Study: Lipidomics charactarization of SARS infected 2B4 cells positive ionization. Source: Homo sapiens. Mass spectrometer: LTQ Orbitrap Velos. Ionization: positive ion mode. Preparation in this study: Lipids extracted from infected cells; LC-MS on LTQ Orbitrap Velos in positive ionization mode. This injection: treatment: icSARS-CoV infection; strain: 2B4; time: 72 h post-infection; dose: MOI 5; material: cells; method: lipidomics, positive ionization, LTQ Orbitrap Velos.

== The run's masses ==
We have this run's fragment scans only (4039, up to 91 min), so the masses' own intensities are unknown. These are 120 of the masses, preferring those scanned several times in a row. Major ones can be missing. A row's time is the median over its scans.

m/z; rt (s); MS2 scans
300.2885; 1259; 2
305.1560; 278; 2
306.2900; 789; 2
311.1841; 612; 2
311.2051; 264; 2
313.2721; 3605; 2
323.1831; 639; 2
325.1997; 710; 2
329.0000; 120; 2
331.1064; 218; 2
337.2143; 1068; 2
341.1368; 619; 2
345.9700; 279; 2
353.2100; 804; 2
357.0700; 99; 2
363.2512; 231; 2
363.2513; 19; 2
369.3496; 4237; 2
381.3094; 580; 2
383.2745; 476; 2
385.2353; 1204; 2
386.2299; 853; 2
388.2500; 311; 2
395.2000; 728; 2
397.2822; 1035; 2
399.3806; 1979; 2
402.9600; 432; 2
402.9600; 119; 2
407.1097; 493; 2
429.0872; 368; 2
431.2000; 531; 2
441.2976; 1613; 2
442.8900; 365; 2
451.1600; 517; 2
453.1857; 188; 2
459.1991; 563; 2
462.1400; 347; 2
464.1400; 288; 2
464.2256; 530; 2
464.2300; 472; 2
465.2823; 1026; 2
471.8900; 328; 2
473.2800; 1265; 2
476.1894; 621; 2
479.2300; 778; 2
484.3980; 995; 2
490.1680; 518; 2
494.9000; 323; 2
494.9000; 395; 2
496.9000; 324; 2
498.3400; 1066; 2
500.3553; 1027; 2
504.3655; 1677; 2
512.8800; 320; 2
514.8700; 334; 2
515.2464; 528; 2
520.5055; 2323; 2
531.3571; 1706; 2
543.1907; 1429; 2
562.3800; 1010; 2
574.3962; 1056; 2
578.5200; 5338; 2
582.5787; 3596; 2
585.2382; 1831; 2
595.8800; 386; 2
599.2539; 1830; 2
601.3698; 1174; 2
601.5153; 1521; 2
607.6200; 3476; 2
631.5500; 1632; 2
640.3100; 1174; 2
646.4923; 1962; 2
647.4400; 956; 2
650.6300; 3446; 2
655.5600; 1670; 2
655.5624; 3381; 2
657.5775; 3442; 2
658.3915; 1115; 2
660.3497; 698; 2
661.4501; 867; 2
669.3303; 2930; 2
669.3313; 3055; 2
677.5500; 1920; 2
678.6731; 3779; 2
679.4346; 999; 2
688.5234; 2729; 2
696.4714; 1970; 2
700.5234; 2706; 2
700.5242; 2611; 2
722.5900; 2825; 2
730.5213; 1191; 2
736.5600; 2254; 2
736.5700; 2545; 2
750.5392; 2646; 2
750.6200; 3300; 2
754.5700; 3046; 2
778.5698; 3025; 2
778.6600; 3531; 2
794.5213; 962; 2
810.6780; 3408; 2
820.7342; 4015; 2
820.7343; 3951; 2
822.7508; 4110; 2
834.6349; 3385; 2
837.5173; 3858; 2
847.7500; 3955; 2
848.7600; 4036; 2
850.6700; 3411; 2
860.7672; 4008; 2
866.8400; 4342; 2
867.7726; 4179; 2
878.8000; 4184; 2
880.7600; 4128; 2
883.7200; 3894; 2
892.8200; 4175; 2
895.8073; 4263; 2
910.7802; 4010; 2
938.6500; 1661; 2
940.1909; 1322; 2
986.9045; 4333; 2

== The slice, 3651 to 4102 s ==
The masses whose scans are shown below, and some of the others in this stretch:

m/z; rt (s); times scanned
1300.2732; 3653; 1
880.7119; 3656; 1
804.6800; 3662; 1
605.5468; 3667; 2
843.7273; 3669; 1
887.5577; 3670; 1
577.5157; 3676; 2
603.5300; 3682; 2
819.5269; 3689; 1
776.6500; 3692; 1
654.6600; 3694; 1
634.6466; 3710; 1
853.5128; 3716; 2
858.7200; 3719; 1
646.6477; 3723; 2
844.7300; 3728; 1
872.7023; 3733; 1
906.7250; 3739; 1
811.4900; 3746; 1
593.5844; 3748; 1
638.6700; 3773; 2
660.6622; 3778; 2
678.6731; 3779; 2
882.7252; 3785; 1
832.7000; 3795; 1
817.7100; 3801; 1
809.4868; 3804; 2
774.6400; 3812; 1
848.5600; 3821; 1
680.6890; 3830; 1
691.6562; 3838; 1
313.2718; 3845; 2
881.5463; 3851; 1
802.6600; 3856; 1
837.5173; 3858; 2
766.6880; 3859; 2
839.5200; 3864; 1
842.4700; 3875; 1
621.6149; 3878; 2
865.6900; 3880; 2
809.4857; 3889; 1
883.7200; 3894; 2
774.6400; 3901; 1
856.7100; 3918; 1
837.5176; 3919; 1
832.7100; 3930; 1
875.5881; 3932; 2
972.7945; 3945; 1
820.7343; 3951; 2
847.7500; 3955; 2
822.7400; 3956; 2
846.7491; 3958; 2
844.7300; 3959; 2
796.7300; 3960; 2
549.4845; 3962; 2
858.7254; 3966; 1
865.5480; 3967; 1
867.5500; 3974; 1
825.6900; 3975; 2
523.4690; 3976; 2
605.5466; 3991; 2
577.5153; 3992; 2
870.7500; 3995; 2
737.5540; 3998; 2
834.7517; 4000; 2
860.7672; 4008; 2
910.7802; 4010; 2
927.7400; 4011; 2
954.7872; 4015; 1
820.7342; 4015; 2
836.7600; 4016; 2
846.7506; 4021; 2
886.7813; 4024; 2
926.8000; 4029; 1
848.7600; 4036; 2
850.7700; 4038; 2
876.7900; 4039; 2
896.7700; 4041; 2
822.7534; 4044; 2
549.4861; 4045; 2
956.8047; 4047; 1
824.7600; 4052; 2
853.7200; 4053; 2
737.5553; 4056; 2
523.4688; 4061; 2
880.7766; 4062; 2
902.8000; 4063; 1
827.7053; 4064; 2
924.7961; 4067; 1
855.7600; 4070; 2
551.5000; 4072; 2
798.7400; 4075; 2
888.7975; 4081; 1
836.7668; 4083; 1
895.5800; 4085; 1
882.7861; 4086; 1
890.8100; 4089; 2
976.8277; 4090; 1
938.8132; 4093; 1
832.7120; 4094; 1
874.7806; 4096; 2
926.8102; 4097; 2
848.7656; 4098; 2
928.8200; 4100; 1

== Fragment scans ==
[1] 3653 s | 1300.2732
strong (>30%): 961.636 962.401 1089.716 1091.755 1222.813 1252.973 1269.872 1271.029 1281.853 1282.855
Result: Tentative composition C84H167N2O6+. Another ion of the same compound would help confirm this. Much of the strong signal is not assigned to this ion.

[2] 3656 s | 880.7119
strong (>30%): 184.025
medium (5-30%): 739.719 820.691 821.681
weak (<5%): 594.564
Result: Tentative composition C52H99NO7P+. This scan alone may not settle the call.

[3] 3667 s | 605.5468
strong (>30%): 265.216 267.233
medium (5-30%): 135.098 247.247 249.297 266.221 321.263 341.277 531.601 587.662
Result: Tentative composition C39H73O4+.

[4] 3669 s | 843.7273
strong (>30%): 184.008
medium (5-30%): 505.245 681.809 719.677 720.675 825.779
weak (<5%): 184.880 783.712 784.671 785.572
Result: Tentative composition C49H100N2O6P+. This scan alone may not settle the call.

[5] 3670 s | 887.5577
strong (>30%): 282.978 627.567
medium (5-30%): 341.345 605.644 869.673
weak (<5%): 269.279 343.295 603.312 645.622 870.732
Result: Likely formula C45H85O13P ([M+Na]+, ion C45H85NaO13P+). Estimated probability 0.93. Class: Glycerophospholipids. This scan alone may not settle the call.

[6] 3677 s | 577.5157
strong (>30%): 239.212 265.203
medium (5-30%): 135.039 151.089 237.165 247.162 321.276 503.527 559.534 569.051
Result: Ion formula C37H69O4+; adduct and structure open. This scan alone may not settle the call.

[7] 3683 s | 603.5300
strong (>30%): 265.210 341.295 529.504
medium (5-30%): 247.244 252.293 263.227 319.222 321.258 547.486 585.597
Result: Ion formula C39H71O4+; adduct and structure open. This scan alone may not settle the call.

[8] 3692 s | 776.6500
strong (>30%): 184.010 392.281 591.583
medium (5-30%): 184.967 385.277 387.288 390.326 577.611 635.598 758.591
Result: Ion formula C44H91NO7P+; adduct and structure open. This scan alone may not settle the call.

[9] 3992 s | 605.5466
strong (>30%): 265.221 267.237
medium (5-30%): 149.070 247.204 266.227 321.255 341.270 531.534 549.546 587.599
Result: Ion formula C39H73O4+; adduct and structure open. This scan alone may not settle the call.

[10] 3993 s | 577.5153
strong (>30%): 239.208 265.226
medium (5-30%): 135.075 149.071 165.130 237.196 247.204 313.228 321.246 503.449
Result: Ion formula C37H69O4+; adduct and structure open. This scan alone may not settle the call.

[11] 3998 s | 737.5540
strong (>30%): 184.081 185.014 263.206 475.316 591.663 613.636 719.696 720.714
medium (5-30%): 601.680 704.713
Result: Tentative composition C42H78N2O6P+. This scan alone may not settle the call. Much of the strong signal is not assigned to this ion.

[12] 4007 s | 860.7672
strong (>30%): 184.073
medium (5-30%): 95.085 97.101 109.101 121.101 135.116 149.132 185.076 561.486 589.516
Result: Fragments with one fitting formula: 149.132 C11H17+, 135.116 C10H15+, 121.101 C9H13+, 109.101 C8H13+, 97.101 C7H13+, 95.085 C7H11+.

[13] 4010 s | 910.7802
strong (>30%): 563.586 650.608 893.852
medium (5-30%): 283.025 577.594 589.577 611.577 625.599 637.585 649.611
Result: Tentative composition C58H104NO6+.

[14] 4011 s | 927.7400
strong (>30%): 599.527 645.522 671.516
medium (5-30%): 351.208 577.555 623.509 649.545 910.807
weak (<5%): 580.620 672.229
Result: Ion formula C59H100NaO6+; adduct and structure open. This scan alone may not settle the call.

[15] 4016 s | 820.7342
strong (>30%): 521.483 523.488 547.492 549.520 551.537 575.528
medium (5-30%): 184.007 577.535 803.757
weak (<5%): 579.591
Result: Tentative composition C51H98NO6+.
Assigned peaks:
  m/z 547.492 C32H67O6+
  m/z 549.520 C36H69O3+
  m/z 551.537 C36H71O3+

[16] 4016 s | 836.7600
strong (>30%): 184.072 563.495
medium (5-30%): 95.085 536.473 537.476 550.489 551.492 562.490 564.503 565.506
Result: Fragments with one fitting formula: 95.085 C7H11+.

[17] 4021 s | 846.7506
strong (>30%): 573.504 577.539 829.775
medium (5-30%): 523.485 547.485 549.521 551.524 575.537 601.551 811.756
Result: Tentative composition C53H100NO6+. This scan alone may not settle the call. Estimated probability 0.78.
Assigned peaks:
  m/z 549.521 C36H69O3+
  m/z 573.504 C34H69O6+
  m/z 575.537 C38H71O3+
  m/z 601.551 C40H73O3+

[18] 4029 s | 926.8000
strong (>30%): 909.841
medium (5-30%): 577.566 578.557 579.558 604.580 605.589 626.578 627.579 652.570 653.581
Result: Tentative composition C59H106NO6+. What was isolated is the M+2 isotope of that ion.

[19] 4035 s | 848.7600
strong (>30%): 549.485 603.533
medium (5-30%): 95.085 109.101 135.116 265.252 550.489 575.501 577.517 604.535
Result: Tentative composition C53H100NO6+.

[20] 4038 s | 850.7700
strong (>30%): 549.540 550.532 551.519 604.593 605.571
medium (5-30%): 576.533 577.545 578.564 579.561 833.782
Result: Tentative composition C53H102NO6+. What was isolated is the M+2 isotope of that ion.

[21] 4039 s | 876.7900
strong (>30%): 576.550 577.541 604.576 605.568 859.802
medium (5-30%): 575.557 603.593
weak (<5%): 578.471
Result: Tentative composition C55H104NO6+. What was isolated is the M+2 isotope of that ion.

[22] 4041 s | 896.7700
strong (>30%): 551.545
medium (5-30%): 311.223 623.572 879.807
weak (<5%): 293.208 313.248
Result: Tentative composition C57H102NO6+.

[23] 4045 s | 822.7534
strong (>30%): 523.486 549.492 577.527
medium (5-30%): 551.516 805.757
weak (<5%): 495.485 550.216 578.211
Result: Ion formula C51H100NO6+; adduct and structure open.

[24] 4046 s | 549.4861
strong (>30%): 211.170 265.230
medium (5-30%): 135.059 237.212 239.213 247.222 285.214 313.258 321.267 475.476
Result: Ion formula C35H65O4+; adduct and structure open. This scan alone may not settle the call.

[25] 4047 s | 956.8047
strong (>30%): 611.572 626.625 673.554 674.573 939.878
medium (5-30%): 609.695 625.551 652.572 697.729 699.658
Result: Tentative composition C63H106NO5+. This scan alone may not settle the call.

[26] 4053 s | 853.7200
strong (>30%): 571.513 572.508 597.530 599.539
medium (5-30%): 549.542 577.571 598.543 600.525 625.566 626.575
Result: Ion formula C53H98NaO6+; adduct and structure open. This scan alone may not settle the call.

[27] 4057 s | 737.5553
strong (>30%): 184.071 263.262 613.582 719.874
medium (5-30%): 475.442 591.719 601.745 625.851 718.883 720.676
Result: Tentative composition C42H78N2O6P+. This scan alone may not settle the call.

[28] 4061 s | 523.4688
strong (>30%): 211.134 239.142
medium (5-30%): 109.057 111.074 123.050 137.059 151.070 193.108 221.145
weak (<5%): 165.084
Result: Ion formula C33H63O4+; adduct and structure open. This scan alone may not settle the call.

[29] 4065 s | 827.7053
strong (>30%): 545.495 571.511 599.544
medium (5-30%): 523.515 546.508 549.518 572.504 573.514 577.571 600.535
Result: Ion formula C51H96NaO6+; adduct and structure open. This scan alone may not settle the call.

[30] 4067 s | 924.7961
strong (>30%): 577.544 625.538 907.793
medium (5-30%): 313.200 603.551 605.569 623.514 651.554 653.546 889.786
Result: Tentative composition C59H106NO6+. This scan alone may not settle the call. Estimated probability 0.77.
Assigned peaks:
  m/z 313.200 C17H29O5+
  m/z 603.551 C36H75O6+
  m/z 625.538 C38H73O6+
  m/z 651.554 C40H75O6+
  m/z 653.546 C43H73O4+
  m/z 907.793 C59H105NO5+•

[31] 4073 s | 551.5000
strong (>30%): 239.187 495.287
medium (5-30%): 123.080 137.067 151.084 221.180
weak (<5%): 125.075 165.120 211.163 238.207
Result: Ion formula C35H67O4+; adduct and structure open. This scan alone may not settle the call.

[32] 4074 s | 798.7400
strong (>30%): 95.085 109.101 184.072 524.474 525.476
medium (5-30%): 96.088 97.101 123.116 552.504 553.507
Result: Fragments with one fitting formula: 123.116 C9H15+, 109.101 C8H13+, 97.101 C7H13+, 95.085 C7H11+.

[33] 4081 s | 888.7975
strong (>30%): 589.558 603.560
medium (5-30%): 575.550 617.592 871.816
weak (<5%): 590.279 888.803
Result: Tentative composition C56H106NO6+. This scan alone may not settle the call.

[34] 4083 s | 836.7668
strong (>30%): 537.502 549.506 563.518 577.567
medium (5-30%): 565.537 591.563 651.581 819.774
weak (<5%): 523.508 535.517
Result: Ion formula C52H102NO6+; adduct and structure open. This scan alone may not settle the call.

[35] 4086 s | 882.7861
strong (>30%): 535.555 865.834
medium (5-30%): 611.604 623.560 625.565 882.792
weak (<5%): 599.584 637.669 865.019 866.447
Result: Tentative composition C57H104NO5+. This scan alone may not settle the call. Much of the strong signal is not assigned to this ion.

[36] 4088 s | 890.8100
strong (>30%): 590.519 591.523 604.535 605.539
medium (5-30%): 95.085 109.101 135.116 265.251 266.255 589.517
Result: Tentative composition C56H108NO6+. This scan alone may not settle the call.

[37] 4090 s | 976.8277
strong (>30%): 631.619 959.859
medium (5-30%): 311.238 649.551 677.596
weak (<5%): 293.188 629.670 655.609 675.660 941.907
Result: Tentative composition C63H110NO6+. This scan alone may not settle the call.

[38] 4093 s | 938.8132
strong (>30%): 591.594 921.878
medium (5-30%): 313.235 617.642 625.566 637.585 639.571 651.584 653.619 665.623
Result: Tentative composition C60H108NO6+.

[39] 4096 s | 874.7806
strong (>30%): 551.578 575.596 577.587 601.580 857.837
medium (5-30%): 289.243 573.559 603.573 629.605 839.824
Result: Tentative composition C55H104NO6+.

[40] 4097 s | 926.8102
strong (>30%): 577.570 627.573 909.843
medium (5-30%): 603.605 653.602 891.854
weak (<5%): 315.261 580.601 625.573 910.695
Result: Tentative composition C59H108NO6+. Much of the strong signal is not assigned to this ion.

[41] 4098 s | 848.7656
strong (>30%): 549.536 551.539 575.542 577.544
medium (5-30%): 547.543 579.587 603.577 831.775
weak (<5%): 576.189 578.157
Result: Ion formula C53H102NO6+; adduct and structure open. This scan alone may not settle the call.

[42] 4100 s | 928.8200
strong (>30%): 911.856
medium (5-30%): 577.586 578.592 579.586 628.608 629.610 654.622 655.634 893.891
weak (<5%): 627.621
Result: Tentative composition C59H108NO6+. What was isolated is the M+2 isotope of that ion.

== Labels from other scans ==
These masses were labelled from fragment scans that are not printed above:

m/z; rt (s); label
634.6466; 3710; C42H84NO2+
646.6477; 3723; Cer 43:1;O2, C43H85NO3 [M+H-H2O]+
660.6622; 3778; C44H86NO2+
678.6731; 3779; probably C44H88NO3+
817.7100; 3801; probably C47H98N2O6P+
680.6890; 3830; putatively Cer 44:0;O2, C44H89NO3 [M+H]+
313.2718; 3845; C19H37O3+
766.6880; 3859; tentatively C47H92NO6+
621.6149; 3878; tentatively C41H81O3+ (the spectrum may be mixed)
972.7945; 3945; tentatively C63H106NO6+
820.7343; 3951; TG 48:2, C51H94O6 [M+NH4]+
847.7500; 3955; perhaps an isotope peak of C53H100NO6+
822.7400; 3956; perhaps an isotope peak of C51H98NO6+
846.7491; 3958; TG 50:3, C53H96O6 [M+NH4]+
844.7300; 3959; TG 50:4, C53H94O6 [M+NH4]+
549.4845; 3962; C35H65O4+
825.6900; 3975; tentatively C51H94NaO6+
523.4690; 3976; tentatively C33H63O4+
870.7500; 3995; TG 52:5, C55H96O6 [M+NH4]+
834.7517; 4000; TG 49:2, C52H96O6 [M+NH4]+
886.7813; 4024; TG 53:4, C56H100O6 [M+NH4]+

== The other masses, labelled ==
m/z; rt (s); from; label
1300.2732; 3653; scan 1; tentatively C84H167N2O6+ (the spectrum may be mixed)
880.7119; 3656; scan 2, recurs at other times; tentatively C52H99NO7P+ (perhaps background, or a peak's tail)
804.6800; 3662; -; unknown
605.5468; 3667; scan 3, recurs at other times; tentatively C39H73O4+ (perhaps background, or a peak's tail)
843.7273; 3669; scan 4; tentatively C49H100N2O6P+
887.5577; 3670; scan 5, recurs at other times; probably C45H85O13P [M+Na]+ (perhaps background, or a peak's tail)
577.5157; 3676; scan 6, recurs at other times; probably C37H69O4+ (perhaps background, or a peak's tail)
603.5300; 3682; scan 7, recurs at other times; probably C39H71O4+ (perhaps background, or a peak's tail)
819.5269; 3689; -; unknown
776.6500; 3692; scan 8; probably C44H91NO7P+
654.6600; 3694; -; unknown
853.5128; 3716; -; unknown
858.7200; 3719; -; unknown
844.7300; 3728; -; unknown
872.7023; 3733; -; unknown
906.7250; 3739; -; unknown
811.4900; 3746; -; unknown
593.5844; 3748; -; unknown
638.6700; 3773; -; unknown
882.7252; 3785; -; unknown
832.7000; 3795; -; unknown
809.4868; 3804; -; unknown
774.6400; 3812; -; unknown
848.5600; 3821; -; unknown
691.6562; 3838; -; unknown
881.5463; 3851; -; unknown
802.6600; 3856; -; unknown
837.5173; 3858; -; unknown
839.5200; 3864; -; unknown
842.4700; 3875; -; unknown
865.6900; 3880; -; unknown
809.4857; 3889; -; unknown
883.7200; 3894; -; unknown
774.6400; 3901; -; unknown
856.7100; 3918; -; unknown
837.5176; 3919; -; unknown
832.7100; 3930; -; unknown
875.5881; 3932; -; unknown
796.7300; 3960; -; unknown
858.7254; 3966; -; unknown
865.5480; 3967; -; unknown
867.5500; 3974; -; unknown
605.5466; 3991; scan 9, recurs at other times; probably C39H73O4+ (perhaps background, or a peak's tail)
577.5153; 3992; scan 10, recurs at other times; probably C37H69O4+ (perhaps background, or a peak's tail)
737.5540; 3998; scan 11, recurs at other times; tentatively C42H78N2O6P+ (the spectrum may be mixed) (perhaps background, or a peak's tail)
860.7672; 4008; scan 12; unknown
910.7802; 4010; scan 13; tentatively C58H104NO6+
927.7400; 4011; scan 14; probably C59H100NaO6+
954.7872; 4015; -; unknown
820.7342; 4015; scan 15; tentatively C51H98NO6+
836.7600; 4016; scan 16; unknown
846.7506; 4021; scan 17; tentatively C53H100NO6+
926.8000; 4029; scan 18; perhaps an isotope peak of C59H106NO6+
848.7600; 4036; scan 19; perhaps an isotope peak of C53H100NO6+
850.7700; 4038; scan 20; perhaps an isotope peak of C53H102NO6+
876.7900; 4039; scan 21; perhaps an isotope peak of C55H104NO6+
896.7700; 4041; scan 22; tentatively C57H102NO6+
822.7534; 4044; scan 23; probably C51H100NO6+
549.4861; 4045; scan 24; probably C35H65O4+
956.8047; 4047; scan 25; tentatively C63H106NO5+
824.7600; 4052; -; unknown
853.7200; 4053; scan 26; probably C53H98NaO6+
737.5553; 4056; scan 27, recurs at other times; tentatively C42H78N2O6P+ (perhaps background, or a peak's tail)
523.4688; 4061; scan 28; probably C33H63O4+
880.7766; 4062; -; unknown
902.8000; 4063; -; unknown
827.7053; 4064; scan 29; probably C51H96NaO6+
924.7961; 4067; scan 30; tentatively C59H106NO6+
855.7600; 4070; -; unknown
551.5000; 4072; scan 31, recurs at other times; probably C35H67O4+ (perhaps background, or a peak's tail)
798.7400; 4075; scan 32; unknown
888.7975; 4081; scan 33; tentatively C56H106NO6+
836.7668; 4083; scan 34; probably C52H102NO6+
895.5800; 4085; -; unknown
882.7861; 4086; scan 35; tentatively C57H104NO5+ (the spectrum may be mixed)
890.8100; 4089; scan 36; tentatively C56H108NO6+
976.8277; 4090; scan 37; tentatively C63H110NO6+
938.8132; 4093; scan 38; tentatively C60H108NO6+
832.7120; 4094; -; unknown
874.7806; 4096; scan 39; tentatively C55H104NO6+
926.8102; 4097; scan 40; tentatively C59H108NO6+ (the spectrum may be mixed)
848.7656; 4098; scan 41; probably C53H102NO6+
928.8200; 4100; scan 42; perhaps an isotope peak of C59H108NO6+